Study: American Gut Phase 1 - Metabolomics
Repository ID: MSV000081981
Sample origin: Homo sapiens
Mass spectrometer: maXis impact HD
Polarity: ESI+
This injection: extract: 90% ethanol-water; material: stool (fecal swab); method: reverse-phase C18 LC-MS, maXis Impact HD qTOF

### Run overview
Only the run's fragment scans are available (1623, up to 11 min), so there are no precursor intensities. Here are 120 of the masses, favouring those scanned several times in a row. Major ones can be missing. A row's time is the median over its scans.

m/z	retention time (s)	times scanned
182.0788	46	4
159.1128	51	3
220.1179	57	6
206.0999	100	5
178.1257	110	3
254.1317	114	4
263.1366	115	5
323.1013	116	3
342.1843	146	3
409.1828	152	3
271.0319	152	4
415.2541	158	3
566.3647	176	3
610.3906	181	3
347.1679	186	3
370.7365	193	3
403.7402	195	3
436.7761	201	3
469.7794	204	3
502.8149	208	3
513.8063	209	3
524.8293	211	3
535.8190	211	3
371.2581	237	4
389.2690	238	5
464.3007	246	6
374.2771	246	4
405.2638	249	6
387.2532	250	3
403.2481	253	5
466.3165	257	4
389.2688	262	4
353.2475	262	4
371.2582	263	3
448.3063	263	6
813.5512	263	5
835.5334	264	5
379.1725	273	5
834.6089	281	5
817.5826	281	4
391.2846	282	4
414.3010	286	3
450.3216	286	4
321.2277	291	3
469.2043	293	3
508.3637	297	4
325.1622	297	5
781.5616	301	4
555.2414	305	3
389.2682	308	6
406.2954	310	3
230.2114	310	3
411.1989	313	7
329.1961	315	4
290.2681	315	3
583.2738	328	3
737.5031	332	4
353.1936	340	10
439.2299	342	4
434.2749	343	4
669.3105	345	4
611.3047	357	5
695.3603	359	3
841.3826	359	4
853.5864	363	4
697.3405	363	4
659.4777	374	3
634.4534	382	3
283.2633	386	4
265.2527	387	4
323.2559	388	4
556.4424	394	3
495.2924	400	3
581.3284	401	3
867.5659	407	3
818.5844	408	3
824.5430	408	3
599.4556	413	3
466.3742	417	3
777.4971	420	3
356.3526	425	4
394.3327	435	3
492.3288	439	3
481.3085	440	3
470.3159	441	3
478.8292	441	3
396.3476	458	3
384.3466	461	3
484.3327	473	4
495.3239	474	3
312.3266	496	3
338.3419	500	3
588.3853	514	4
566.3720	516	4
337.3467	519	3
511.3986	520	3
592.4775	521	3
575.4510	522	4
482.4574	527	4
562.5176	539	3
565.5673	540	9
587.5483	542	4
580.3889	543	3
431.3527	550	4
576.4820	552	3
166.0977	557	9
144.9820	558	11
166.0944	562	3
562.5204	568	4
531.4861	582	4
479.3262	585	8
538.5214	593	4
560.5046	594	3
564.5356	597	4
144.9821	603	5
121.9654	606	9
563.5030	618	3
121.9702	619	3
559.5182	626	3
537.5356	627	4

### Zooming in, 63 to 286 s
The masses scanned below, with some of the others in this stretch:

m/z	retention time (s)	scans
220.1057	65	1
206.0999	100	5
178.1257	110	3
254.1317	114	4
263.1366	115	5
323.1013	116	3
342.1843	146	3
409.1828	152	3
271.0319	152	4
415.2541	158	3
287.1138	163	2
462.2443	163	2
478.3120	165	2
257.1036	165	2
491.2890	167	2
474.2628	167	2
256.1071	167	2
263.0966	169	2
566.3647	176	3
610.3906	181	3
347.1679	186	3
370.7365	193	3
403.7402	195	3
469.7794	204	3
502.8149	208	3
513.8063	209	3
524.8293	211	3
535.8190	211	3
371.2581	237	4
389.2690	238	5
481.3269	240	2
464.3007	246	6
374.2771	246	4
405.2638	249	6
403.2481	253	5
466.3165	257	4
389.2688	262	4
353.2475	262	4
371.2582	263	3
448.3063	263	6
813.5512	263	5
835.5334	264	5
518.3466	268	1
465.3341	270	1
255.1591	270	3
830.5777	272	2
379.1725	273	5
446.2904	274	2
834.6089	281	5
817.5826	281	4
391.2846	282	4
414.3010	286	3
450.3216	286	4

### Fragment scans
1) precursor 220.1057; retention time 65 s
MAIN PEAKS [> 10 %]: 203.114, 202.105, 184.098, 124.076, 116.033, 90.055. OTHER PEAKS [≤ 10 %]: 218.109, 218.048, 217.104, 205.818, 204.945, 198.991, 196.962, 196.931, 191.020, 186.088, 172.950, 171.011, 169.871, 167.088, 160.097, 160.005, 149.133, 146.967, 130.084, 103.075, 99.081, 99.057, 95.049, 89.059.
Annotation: Fragments with one fitting formula: 90.055 C3H8NO2+, 89.059 C4H9O2+. No confident formula. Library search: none.

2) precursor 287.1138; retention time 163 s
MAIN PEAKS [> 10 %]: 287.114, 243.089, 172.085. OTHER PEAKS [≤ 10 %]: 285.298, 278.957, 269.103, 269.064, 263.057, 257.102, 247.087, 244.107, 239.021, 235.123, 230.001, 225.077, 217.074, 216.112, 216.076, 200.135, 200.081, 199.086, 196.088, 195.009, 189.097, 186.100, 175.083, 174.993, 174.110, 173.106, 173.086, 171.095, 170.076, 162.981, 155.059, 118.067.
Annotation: Best ion formula, uncertain: C14H15N4O3+.

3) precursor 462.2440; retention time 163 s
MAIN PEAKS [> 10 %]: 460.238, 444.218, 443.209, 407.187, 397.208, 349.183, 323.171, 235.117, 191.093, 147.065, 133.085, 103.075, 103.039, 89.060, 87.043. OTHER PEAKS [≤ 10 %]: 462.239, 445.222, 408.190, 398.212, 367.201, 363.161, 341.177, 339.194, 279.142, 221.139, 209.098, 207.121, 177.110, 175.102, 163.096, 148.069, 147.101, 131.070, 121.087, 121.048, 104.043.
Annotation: Fragments with one fitting formula: 163.096 C7H15O4+, 147.065 C6H11O4+, 103.075 C5H11O2+, 103.039 C4H7O3+, 89.060 C4H9O2+. No confident formula. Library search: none.

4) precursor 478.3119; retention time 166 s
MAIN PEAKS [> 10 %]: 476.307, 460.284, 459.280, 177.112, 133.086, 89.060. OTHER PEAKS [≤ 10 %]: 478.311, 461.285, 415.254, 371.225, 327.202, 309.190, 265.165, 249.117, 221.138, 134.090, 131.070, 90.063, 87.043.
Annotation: Fragments with one fitting formula: 89.060 C4H9O2+. Often a marker: 89.060 (polyethylene glycol unit); isomers are possible. No confident formula. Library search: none.

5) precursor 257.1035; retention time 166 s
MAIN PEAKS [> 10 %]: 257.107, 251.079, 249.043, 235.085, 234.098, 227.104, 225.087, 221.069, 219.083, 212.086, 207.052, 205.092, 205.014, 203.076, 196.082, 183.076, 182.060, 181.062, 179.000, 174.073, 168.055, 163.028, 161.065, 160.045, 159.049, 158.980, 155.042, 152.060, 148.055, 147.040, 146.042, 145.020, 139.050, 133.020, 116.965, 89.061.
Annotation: Fragments with one fitting formula: 168.055 C10H6N3+, 139.050 C6H7N2O2+. No confident formula. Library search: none.

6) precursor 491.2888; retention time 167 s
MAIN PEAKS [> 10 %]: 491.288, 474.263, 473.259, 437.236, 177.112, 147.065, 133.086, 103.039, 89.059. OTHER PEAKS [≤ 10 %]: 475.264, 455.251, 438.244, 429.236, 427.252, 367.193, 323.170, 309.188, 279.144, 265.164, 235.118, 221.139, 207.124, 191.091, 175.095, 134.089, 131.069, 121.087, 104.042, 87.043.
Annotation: Fragments with one fitting formula: 147.065 C6H11O4+, 103.039 C4H7O3+, 89.059 C4H9O2+, 87.043 C4H7O2+. Often a marker: 89.059 (polyethylene glycol unit); isomers are possible. No confident formula. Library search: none.

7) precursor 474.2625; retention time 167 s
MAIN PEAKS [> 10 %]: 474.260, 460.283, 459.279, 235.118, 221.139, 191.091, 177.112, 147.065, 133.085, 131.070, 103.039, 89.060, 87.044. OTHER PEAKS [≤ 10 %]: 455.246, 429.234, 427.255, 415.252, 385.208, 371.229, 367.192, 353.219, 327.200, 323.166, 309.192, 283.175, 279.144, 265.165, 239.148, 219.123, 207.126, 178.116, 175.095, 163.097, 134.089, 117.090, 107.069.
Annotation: Fragments with one fitting formula: 147.065 C6H11O4+, 131.070 C6H11O3+, 103.039 C4H7O3+, 89.060 C4H9O2+, 87.044 C4H7O2+. Often a marker: 89.060 (polyethylene glycol unit); isomers are possible. No confident formula. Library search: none.

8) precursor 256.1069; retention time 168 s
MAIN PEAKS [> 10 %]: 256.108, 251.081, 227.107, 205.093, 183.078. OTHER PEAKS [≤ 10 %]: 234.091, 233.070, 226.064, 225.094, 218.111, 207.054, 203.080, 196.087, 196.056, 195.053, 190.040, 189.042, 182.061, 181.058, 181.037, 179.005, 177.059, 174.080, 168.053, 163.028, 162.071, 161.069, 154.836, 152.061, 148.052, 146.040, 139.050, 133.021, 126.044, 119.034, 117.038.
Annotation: Fragments with one fitting formula: 139.050 C6H7N2O2+, 119.034 C4H7O4+. No confident formula. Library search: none.

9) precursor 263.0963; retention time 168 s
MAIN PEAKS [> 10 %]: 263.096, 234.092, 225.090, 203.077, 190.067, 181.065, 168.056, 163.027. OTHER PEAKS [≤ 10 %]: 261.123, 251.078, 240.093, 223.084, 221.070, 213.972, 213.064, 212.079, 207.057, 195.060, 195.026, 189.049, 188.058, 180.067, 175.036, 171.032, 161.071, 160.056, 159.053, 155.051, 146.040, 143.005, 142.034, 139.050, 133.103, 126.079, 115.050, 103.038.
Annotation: No confident formula. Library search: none.

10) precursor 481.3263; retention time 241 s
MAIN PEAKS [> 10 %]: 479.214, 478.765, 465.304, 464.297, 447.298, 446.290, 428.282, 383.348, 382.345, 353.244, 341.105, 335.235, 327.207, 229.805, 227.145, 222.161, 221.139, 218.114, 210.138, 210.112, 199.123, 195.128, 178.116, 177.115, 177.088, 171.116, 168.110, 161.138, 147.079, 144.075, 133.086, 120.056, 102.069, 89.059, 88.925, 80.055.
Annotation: Best ion formula, uncertain: C26H45N2O6+. A better scan would help confirm this.

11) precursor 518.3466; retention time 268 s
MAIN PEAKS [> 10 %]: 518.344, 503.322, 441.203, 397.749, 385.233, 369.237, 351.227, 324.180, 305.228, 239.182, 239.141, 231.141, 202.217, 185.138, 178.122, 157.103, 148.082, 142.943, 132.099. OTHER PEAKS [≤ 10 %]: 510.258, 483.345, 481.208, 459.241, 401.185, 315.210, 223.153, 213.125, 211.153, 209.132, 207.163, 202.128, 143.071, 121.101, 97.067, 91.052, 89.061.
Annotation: Composition C30H48NO6+; not identified further. A better scan would help confirm this.

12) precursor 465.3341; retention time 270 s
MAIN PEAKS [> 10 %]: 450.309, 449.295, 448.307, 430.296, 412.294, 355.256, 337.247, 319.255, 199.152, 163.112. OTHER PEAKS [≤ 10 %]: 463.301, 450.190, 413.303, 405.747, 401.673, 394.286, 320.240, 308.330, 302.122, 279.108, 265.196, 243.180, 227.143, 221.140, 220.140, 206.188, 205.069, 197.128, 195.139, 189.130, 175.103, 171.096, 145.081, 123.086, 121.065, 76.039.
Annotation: Mass differences fit NH3 to 448.307, H2O + NH3 to 430.296. Fragments with one fitting formula: 76.039 C2H6NO2+. No confident formula. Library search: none.

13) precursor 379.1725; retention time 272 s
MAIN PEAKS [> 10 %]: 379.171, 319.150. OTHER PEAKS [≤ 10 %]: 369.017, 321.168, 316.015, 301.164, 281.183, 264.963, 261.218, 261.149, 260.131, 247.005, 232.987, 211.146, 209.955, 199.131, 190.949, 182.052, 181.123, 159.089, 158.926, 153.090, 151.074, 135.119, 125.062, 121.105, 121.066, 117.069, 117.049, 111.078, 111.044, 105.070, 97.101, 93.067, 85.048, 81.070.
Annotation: Best ion formula, uncertain: C18H28NaO7+.

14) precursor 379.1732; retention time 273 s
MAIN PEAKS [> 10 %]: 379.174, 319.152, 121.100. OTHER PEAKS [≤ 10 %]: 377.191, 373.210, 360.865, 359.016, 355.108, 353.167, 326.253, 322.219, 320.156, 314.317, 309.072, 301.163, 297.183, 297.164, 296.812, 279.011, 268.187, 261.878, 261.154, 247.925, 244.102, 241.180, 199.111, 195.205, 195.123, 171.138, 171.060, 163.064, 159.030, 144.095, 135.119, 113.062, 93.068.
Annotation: Composition C18H28NaO7+; not identified further. A better scan would help confirm this.

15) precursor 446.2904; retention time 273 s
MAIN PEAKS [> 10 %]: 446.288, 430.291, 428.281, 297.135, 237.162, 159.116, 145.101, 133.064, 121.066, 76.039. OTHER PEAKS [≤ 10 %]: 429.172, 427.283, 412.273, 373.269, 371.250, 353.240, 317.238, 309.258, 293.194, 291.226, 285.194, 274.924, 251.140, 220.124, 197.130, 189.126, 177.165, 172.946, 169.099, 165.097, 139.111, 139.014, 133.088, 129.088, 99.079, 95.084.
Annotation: Best ion formula, uncertain: C26H40NO5+.

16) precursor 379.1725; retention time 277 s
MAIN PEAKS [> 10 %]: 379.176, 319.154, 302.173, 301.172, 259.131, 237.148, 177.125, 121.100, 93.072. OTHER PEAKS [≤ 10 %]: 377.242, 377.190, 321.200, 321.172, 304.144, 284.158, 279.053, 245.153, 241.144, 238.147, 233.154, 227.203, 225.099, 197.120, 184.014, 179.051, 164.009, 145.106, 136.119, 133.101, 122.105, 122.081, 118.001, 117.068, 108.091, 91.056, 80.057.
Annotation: Fragments with one fitting formula: 122.081 C4H12NO3+. No confident formula. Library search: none.

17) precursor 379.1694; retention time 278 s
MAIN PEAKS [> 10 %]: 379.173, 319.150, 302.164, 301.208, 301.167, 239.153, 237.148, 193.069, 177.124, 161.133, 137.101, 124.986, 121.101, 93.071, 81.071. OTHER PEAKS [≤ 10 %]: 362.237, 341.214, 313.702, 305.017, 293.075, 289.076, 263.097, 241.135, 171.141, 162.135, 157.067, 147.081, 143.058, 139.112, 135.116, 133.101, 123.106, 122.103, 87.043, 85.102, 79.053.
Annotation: Fragments with one fitting formula: 139.112 C9H15O+, 135.116 C10H15+, 121.101 C9H13+. No confident formula. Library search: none.

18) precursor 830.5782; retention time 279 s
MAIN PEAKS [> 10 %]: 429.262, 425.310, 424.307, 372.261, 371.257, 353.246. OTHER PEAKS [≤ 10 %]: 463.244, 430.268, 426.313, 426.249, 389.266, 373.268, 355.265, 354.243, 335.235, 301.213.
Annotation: C48H80NO10+; most likely C24H38O5 as [2M+NH4]+. No structure assigned. Another ion of the same compound would help confirm this.
Annotated peaks: 429.262: C26H37O5+; 424.307: C24H42NO5+; 371.257: C24H35O3+; 353.246: C24H33O2+

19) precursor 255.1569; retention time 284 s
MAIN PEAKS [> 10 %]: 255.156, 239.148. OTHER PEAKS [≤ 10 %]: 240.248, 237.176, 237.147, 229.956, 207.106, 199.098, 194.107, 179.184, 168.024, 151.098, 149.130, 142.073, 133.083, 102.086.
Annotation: Composition C12H24NaO4+; not identified further. A better scan would help confirm this.

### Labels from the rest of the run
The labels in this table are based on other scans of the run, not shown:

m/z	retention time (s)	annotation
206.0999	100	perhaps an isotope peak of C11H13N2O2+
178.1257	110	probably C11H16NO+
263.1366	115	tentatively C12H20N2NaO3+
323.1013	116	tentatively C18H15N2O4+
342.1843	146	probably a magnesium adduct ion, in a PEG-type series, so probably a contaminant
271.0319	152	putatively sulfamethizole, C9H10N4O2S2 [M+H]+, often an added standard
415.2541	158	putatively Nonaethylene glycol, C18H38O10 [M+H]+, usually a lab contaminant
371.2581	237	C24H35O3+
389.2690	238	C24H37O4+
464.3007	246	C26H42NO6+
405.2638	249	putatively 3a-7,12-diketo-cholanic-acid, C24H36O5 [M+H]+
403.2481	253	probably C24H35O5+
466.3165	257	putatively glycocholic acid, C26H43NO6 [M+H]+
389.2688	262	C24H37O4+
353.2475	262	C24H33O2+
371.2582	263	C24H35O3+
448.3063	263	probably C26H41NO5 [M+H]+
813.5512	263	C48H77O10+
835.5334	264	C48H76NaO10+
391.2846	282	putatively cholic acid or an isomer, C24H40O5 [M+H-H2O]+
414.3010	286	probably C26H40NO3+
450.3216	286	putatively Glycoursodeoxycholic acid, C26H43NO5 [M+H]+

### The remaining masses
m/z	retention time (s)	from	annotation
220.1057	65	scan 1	unknown
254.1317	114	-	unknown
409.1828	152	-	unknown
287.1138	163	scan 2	tentatively C14H15N4O3+
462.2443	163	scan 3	unknown
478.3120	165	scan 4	unknown
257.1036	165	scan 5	unknown
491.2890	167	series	likely an ethoxylated polymer, one of a series with steps of C2H4O
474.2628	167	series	likely an ethoxylated polymer, one of a series with steps of C2H4O
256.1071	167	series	likely an ethoxylated polymer, one of a series with steps of C2H4O
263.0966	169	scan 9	unknown
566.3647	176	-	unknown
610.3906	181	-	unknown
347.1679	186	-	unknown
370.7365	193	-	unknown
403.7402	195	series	likely an ethoxylated polymer, one of a series with steps of C2H4O
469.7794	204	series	likely an ethoxylated polymer, one of a series with steps of C2H4O
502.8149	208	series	likely an ethoxylated polymer, one of a series with steps of C2H4O
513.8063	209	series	likely an ethoxylated polymer, one of a series with steps of C2H4O
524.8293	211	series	likely an ethoxylated polymer, one of a series with steps of C2H4O
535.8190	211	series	likely an ethoxylated polymer, one of a series with steps of C2H4O
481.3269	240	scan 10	tentatively C26H45N2O6+
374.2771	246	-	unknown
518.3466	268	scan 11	probably C30H48NO6+
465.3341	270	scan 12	unknown
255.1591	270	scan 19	probably C12H24NaO4+
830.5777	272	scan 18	probably C24H38O5 [2M+NH4]+
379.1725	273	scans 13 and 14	tentatively C18H28NaO7+
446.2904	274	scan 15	tentatively C26H40NO5+
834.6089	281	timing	probably [2M+NH4]+ of the molecule that gives 391.2846 (putatively cholic acid or an isomer)
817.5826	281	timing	probably [2M+H]+ of the molecule that gives 391.2846 (putatively cholic acid or an isomer)

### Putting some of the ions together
- At 282 s, 3 masses probably come from one molecule, putatively cholic acid or an isomer (C24H40O5): 391.2846 [M+H-H2O]+, 817.5826 [2M+H]+ and 834.6089 [2M+NH4]+.